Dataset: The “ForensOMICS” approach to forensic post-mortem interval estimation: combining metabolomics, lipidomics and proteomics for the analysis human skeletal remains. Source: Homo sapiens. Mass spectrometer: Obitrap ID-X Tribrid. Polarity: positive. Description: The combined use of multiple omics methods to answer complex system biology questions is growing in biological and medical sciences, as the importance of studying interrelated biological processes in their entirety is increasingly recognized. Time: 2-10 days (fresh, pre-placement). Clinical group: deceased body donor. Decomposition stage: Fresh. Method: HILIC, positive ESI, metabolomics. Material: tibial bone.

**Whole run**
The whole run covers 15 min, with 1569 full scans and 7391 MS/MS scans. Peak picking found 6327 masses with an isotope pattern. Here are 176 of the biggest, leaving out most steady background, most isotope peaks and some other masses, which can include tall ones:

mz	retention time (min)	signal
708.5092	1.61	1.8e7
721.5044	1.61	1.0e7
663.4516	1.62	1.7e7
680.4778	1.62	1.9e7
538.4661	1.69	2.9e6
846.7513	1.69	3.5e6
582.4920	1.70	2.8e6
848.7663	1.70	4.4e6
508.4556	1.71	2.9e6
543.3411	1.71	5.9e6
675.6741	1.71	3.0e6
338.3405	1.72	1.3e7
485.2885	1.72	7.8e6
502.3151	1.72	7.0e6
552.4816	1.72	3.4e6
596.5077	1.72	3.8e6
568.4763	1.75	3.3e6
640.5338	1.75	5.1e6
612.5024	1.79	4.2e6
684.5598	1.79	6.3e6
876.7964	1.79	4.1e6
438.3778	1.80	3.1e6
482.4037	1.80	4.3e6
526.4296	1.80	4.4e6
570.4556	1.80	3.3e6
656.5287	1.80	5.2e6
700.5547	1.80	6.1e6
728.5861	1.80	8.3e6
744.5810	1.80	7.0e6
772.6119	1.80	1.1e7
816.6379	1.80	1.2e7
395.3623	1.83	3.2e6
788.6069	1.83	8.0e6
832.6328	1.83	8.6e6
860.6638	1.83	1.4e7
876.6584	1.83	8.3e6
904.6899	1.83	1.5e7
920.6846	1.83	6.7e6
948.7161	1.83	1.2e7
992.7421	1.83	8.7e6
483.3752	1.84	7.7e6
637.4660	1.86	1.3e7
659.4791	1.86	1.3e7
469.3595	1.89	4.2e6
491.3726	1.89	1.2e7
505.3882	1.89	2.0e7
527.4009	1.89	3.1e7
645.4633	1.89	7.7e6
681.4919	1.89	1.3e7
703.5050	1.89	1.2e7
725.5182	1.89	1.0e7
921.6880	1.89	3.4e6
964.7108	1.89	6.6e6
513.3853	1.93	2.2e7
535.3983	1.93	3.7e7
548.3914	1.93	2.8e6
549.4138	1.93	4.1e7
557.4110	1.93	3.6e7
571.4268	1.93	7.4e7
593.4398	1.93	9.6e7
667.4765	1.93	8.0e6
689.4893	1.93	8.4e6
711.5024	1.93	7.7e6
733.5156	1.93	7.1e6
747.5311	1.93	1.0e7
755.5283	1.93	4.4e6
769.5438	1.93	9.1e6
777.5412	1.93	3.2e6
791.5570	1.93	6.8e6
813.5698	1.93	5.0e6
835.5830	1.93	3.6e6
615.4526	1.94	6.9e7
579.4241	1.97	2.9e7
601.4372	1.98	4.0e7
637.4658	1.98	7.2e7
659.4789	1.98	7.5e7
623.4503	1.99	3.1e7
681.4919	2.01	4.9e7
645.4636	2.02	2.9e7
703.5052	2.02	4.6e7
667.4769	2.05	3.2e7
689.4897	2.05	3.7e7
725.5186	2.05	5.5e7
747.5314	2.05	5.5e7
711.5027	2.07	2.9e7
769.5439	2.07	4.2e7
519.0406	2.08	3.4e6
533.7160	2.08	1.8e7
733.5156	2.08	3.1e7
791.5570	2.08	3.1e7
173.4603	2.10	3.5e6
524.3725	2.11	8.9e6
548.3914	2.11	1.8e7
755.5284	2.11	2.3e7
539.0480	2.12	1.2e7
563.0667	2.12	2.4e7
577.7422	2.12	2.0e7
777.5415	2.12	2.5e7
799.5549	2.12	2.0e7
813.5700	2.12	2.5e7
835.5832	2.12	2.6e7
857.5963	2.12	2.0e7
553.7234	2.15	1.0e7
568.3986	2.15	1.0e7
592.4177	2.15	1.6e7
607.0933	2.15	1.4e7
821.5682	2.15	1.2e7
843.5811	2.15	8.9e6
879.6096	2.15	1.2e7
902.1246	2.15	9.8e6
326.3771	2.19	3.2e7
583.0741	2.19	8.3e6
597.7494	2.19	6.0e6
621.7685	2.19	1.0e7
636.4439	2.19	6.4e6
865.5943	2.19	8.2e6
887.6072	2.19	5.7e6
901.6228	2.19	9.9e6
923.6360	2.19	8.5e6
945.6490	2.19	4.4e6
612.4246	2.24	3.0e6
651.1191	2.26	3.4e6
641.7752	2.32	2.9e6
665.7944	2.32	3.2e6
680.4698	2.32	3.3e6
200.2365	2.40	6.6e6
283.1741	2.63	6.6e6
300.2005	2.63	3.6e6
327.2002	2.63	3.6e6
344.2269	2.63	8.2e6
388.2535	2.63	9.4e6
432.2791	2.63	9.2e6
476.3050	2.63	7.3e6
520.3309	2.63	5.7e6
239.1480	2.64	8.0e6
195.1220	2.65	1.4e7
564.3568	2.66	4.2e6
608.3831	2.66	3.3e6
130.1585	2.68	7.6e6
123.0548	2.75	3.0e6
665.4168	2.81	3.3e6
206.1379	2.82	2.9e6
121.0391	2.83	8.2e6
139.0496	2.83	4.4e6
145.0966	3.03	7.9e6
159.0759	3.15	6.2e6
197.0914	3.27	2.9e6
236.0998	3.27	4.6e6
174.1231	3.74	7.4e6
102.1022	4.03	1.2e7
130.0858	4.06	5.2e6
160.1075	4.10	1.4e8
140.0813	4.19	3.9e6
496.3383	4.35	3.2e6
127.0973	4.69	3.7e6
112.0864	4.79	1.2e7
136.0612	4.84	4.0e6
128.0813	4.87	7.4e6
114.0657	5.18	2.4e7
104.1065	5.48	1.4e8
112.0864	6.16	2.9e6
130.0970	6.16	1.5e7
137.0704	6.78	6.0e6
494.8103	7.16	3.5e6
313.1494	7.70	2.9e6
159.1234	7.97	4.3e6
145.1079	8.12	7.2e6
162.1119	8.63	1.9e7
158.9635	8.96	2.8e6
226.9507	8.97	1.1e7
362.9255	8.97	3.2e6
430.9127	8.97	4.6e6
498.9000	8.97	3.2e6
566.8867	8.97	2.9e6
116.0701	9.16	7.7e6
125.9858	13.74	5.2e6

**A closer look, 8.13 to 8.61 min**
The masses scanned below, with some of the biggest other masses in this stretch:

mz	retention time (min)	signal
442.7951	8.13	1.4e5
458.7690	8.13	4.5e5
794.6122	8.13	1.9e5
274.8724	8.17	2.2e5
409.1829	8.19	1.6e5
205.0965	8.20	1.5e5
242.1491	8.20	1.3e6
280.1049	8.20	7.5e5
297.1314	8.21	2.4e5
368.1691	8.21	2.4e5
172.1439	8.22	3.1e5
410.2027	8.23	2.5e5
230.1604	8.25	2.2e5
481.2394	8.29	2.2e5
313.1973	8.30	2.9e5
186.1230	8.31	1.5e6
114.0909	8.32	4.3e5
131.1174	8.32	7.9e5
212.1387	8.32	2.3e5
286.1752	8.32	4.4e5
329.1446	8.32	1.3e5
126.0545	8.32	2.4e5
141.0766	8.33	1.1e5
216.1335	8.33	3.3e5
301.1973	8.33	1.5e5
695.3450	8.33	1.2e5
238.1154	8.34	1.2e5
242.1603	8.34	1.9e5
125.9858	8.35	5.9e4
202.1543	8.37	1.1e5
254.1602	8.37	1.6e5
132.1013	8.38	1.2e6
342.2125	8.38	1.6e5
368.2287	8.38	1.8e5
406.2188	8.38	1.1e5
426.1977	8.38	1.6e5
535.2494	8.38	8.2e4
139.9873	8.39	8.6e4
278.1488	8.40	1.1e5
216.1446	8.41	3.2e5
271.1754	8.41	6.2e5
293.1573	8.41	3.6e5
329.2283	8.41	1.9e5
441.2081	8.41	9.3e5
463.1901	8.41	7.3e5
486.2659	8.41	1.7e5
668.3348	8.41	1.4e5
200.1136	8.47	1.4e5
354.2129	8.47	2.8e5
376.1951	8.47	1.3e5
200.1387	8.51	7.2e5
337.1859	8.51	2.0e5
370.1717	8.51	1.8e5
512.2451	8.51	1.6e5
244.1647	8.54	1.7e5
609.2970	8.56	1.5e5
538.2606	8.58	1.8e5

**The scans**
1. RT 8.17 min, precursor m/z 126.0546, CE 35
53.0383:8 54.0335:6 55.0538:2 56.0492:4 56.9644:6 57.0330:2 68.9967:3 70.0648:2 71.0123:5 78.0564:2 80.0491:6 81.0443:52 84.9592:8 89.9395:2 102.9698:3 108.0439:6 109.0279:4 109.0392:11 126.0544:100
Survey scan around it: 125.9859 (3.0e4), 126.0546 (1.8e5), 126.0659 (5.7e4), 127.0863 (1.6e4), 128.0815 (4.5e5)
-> Ion C6H8NO2+, likely [M+H]+ of C6H7NO2; structure open.

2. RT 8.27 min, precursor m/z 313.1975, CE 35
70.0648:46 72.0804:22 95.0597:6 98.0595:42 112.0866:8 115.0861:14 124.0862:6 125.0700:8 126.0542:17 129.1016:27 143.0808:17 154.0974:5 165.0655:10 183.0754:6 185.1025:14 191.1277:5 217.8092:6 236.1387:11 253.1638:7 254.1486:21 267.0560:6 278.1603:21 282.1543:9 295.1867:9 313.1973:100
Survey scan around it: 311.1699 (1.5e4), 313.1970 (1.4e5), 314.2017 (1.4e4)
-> Ion C13H25N6O3+, likely [M+H]+ of C13H24N6O3; structure open. (p = 0.73). Class: Carboxylic acids and derivatives.
Peak assignments:
313.1973: C13H25N6O3+ (precursor)
295.1867: C13H23N6O2+ (H2O lost)
282.1543: C12H20N5O3+ (CH5N lost)
278.1603: C13H20N5O2+ (H2O + NH3 lost)
254.1486: C12H20N3O3+ (CH5N3 lost)
253.1638: C12H21N4O2+ (CH4N2O lost)
236.1387: C12H18N3O2+ (CH7N3O lost)
191.1277: C10H15N4+
185.1025: C7H13N4O2+
183.0754: C8H11N2O3+
165.0655: C8H9N2O2+
154.0974: C7H12N3O+
143.0808: C6H11N2O2+
129.1016: C6H13N2O+
126.0542: C6H8NO2+
125.0700: C6H9N2O+
124.0862: C6H10N3+
115.0861: C5H11N2O+
112.0866: C5H10N3+
98.0595: C5H8NO+
95.0597: C5H7N2+
72.0804: C4H10N+
70.0648: C4H8N+

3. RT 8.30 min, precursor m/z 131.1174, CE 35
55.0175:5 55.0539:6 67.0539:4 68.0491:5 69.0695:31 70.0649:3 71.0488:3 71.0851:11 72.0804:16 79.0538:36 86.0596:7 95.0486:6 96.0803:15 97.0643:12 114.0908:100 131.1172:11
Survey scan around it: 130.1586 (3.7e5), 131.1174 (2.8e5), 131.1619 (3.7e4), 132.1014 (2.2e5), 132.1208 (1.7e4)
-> Tentatively epsilon-aminocaproamide, NCCCCCC(N)=O (C6H14N2O, [M+H]+). (p = 0.55).
Peak assignments:
131.1172: C6H15N2O+ (precursor)
114.0908: C6H12NO+ (NH3 lost)
96.0803: C6H10N+ (H2O + NH3 lost)
86.0596: C4H8NO+ (C2H7N lost)
72.0804: C4H10N+ (C2H5NO lost)
71.0851: C5H11+ (CH4N2O lost)
69.0695: C5H9+ (CH6N2O lost)
68.0491: C4H6N+
67.0539: C5H7+
55.0539: C4H7+ (C2H8N2O lost)
55.0175: C3H3O+
Candidates for C6H14N2O [M+H]+, with the chance of each:
epsilon-aminocaproamide, NCCCCCC(N)=O: 55%
not listed: 45%

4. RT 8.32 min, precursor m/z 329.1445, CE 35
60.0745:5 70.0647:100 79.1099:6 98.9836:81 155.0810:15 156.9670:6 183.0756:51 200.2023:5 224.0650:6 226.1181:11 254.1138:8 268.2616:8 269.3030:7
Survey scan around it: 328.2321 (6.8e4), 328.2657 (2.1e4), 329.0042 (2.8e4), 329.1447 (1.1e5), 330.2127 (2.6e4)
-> Ion formula probably C13H21N4O6+. (p = 0.58).
Peak assignments:
226.1181: C10H16N3O3+
224.0650: C9H10N3O4+
183.0756: C8H11N2O3+
155.0810: C7H11N2O2+
70.0647: C4H8N+
Candidates for C13H20N4O6 [M+H]+, with the chance of each:
CC(NC(=O)C1CCCN1C(=O)CNC=O)C(=O)NCC(=O)O (in silico): 15%
not listed: 85%

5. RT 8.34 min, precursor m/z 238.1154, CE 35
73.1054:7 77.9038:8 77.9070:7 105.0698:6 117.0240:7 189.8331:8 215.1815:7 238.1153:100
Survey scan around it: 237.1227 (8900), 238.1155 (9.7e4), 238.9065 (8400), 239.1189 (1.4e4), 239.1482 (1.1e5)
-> The ion is C9H17N3NaO3+. This ion alone may not settle the call.

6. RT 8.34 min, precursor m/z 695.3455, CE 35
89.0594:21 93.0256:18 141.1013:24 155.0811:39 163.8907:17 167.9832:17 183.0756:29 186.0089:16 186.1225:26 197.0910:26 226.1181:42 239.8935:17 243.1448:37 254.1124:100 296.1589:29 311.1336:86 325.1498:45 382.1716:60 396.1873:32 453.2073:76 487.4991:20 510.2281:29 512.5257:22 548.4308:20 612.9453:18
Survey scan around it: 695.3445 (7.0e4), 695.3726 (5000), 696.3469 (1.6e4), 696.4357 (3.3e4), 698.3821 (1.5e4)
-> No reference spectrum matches. No formula scored well.

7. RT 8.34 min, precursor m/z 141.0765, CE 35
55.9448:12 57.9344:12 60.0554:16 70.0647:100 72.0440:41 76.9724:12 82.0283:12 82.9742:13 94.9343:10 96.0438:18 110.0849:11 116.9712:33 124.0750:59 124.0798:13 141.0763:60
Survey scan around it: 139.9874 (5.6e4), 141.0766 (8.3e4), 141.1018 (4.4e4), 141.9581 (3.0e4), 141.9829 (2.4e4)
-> Ion formula probably C5H9N4O+.

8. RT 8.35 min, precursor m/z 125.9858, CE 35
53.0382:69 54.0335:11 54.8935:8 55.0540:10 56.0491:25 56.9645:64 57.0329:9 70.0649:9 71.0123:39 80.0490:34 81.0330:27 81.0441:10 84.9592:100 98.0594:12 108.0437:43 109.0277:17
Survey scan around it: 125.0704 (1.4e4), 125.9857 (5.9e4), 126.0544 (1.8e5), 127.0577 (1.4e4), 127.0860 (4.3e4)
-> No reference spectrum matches. No formula scored well. The spectrum may be mixed.

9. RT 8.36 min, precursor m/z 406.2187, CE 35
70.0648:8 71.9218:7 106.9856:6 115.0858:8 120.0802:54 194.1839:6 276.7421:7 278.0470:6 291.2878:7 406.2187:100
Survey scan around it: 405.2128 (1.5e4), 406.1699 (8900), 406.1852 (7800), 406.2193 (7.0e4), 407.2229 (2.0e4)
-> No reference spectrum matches. No formula scored well.

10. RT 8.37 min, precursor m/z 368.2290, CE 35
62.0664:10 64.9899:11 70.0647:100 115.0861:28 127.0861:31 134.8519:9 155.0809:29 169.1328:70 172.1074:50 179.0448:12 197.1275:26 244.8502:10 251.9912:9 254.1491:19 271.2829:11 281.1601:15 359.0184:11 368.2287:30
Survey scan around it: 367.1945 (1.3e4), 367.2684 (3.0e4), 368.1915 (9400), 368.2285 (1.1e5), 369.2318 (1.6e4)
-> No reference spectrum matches. No formula scored well.

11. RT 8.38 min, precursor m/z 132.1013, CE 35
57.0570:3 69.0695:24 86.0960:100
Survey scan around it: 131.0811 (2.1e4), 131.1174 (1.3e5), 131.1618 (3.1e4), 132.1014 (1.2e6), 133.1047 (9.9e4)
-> [M+H]+ of C6H13NO2; probably Isoleucine, CCC(C)C(N)C(=O)O or a near isomer. (p = 0.83). Class: Carboxylic acids and derivatives.
Peak assignments:
86.0960: C5H12N+ (CH2O2 lost)
69.0695: C5H9+ (CH5NO2 lost)

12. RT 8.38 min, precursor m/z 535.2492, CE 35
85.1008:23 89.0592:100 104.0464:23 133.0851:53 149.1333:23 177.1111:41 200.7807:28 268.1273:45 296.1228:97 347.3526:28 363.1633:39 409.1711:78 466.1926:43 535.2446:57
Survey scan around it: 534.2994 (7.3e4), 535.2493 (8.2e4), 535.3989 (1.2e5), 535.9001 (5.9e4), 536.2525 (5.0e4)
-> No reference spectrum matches. No formula scored well. The spectrum may be mixed.

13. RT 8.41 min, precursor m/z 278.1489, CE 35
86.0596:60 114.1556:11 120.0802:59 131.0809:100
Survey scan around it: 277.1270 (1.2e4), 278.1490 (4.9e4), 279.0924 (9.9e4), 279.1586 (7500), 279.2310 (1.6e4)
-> Ion formula probably C14H20N3O3+. (p = 0.85). Class: Carboxylic acids and derivatives.
Peak assignments:
131.0809: C5H11N2O2+
120.0802: C8H10N+
86.0596: C4H8NO+
Candidates for C14H19N3O3 [M+H]+, with the chance of each:
NC(=O)C1CC(O)CN1C(=O)C(N)Cc1ccccc1 (in silico): 13%
not listed: 87%

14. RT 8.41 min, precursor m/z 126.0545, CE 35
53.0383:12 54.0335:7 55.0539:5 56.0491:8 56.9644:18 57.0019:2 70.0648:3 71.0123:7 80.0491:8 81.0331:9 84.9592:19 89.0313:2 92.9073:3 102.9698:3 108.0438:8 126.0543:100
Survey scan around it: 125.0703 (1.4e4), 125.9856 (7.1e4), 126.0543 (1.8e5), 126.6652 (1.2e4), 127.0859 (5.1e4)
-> Ion C6H8NO2+, likely [M+H]+ of C6H7NO2; structure open. (p = 0.79).
Peak assignments:
126.0543: C6H8NO2+ (precursor)
108.0438: C6H6NO+ (H2O lost)
81.0331: C5H5O+ (CH3NO lost)
80.0491: C5H6N+ (CH2O2 lost)
71.0123: C3H3O2+ (C3H5N lost)
70.0648: C4H8N+ (C2O2 lost)
56.0491: C3H6N+ (C3H2O2 lost)
55.0539: C4H7+ (C2HNO2 lost)
54.0335: C3H4N+ (C3H4O2 lost)
53.0383: C4H5+ (C2H3NO2 lost)
Candidates for C6H7NO2 [M+H]+, with the chance of each:
7-methyl-4H-1,4-oxazepin-5-one, CC1=CC(=O)NC=CO1: 9%
2-methyl-4H-1,4-oxazepin-5-one, CC1=CNC(=O)C=CO1: 6%
Cc1occc(=O)c1N (in silico): 4%
2-methyl-1,4-oxazepin-6-ol, CC1=CN=CC(O)=CO1: 3%
Cc1c(N)occc1=O (in silico): 3%
not listed: 75%

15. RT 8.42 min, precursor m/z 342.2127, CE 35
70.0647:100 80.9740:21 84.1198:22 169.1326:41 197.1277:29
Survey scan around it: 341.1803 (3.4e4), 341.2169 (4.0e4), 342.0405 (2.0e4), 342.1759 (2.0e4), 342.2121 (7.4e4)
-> Ion C15H28N5O4+, likely [M+H]+ of C15H27N5O4; structure open. (p = 0.81).
Peak assignments:
197.1277: C10H17N2O2+
169.1326: C9H17N2O+
70.0647: C4H8N+
Candidates for C15H27N5O4 [M+H]+, with the chance of each:
CCCC(NC(=O)C1CCCN1)C(=O)NC(CCC(N)=O)C(N)=O (in silico): 17%
not listed: 83%

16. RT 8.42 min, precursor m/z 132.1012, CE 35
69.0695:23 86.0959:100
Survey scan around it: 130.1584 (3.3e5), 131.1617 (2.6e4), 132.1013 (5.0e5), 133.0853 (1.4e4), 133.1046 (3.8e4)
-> [M+H]+ of C6H13NO2; probably Isoleucine, CCC(C)C(N)C(=O)O or a near isomer. (p = 0.83). Class: Carboxylic acids and derivatives.
Peak assignments:
86.0959: C5H12N+ (CH2O2 lost)
69.0695: C5H9+ (CH5NO2 lost)

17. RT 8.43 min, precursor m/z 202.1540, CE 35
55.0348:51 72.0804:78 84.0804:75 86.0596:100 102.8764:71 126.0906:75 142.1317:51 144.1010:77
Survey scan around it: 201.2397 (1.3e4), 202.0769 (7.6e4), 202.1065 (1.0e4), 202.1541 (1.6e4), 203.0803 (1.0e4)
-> Ion formula probably C9H20N3O2+. (p = 0.51) Class: Carboxylic acids and derivatives. The spectrum may be mixed.
Peak assignments:
144.1010: C7H14NO2+ (C2H6N2 lost)
126.0906: C7H12NO+ (C2H8N2O lost)
86.0596: C4H8NO+
84.0804: C5H10N+
72.0804: C4H10N+

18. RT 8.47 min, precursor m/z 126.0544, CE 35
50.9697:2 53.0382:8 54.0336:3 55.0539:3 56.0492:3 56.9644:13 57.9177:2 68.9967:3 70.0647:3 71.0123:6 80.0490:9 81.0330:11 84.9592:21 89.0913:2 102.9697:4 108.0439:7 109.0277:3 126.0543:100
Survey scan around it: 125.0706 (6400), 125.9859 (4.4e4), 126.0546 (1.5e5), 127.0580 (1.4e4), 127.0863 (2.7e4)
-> Ion C6H8NO2+, likely [M+H]+ of C6H7NO2; structure open. (p = 0.80).
Peak assignments:
126.0543: C6H8NO2+ (precursor)
109.0277: C6H5O2+ (NH3 lost)
108.0439: C6H6NO+ (H2O lost)
81.0330: C5H5O+ (CH3NO lost)
80.0490: C5H6N+ (CH2O2 lost)
71.0123: C3H3O2+ (C3H5N lost)
70.0647: C4H8N+ (C2O2 lost)
68.9967: C3HO2+ (C3H7N lost)
56.0492: C3H6N+ (C3H2O2 lost)
55.0539: C4H7+ (C2HNO2 lost)
54.0336: C3H4N+ (C3H4O2 lost)
53.0382: C4H5+ (C2H3NO2 lost)
Candidates for C6H7NO2 [M+H]+, with the chance of each:
7-methyl-4H-1,4-oxazepin-5-one, CC1=CC(=O)NC=CO1: 9%
2-methyl-4H-1,4-oxazepin-5-one, CC1=CNC(=O)C=CO1: 6%
Cc1occc(=O)c1N (in silico): 4%
2-methyl-1,4-oxazepin-6-ol, CC1=CN=CC(O)=CO1: 3%
Cc1c(N)occc1=O (in silico): 3%
not listed: 75%

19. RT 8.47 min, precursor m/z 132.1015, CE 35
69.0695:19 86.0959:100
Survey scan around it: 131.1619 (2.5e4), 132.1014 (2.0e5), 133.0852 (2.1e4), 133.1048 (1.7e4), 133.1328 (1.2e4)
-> [M+H]+ of C6H13NO2; a weak lead is Leucine, CC(C)CC(N)C(=O)O or something close to it. (p = 0.55). Class: Carboxylic acids and derivatives.
Peak assignments:
86.0959: C5H12N+ (CH2O2 lost)
69.0695: C5H9+ (CH5NO2 lost)

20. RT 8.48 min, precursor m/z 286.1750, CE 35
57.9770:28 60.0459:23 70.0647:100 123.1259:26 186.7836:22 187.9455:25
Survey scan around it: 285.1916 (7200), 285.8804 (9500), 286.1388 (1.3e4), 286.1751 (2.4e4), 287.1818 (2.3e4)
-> The ion is C13H24N3O4+. A better scan would help confirm this.

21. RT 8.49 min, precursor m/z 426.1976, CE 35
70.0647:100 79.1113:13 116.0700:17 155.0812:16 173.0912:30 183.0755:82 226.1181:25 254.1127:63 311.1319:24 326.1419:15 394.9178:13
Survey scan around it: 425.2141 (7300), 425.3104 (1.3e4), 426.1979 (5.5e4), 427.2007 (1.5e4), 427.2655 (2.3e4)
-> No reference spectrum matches. No formula scored well.

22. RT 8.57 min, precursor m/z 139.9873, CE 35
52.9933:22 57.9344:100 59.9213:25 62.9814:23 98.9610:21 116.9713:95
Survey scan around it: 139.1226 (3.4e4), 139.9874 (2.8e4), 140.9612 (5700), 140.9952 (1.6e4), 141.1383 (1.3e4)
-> Reads as inorganic or metal-containing ion. (p = 0.80)

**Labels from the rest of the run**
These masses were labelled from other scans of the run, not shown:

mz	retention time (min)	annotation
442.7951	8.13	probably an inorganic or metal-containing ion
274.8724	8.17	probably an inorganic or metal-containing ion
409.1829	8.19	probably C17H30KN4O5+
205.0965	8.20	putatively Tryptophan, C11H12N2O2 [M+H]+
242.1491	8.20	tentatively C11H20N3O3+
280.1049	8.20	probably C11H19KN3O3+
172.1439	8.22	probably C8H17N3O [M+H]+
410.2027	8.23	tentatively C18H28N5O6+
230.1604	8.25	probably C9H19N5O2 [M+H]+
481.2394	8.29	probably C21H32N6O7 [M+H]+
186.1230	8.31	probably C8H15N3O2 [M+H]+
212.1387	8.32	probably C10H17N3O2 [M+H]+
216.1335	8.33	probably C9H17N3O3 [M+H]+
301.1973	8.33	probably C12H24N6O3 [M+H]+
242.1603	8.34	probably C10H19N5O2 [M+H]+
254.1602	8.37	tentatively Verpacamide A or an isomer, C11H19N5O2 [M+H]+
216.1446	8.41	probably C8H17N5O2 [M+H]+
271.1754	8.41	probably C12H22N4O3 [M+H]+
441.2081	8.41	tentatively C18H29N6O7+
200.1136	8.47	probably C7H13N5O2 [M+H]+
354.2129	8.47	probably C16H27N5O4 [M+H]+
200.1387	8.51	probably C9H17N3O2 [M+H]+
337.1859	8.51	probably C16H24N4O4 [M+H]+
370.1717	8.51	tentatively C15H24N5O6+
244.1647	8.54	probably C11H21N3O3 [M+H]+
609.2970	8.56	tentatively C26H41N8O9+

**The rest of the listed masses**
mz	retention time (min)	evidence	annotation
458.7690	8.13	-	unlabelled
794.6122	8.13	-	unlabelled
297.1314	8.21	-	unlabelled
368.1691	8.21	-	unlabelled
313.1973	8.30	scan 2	probably C13H24N6O3 [M+H]+
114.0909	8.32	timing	probably [M+H-NH3]+ of the molecule that gives 131.1174 (tentatively epsilon-aminocaproamide)
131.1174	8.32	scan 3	tentatively epsilon-aminocaproamide, C6H14N2O [M+H]+
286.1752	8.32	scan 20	probably C13H24N3O4+
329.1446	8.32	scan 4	tentatively C13H21N4O6+
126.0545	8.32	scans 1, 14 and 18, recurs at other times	probably C6H7NO2 [M+H]+ (perhaps background, or a peak's tail)
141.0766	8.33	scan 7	tentatively C5H9N4O+
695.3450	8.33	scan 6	unlabelled
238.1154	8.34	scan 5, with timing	probably [M+Na]+ of the molecule that gives 216.1335 (C9H17N3O3)
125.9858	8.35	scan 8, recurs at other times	unlabelled (perhaps background, or a peak's tail)
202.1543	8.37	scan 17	tentatively C9H20N3O2+ (the spectrum may be mixed)
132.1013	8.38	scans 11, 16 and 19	likely Isoleucine or an isomer, C6H13NO2 [M+H]+
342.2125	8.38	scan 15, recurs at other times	probably C15H27N5O4 [M+H]+ (perhaps background, or a peak's tail)
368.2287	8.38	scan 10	unlabelled
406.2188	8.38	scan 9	unlabelled
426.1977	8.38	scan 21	unlabelled
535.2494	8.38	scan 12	unlabelled
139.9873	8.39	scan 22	probably an inorganic or metal-containing ion
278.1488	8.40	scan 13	tentatively C14H20N3O3+
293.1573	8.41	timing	probably [M+Na]+ of the molecule that gives 271.1754 (C12H22N4O3)
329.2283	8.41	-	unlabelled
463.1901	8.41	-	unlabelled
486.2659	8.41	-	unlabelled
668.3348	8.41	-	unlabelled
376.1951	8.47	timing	probably [M+Na]+ of the molecule that gives 354.2129 (C16H27N5O4)
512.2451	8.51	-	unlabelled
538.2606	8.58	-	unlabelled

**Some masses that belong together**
- At 8.32 min, 2 masses probably come from one molecule, tentatively epsilon-aminocaproamide (C6H14N2O): 131.1174 [M+H]+ and 114.0909 [M+H-NH3]+.
- At 8.33 min, 2 masses probably come from one molecule, C9H17N3O3: 216.1335 [M+H]+ and 238.1154 [M+Na]+.
- At 8.41 min, 2 masses probably come from one molecule, C12H22N4O3: 271.1754 [M+H]+ and 293.1573 [M+Na]+.
- At 8.47 min, 2 masses probably come from one molecule, C16H27N5O4: 354.2129 [M+H]+ and 376.1951 [M+Na]+.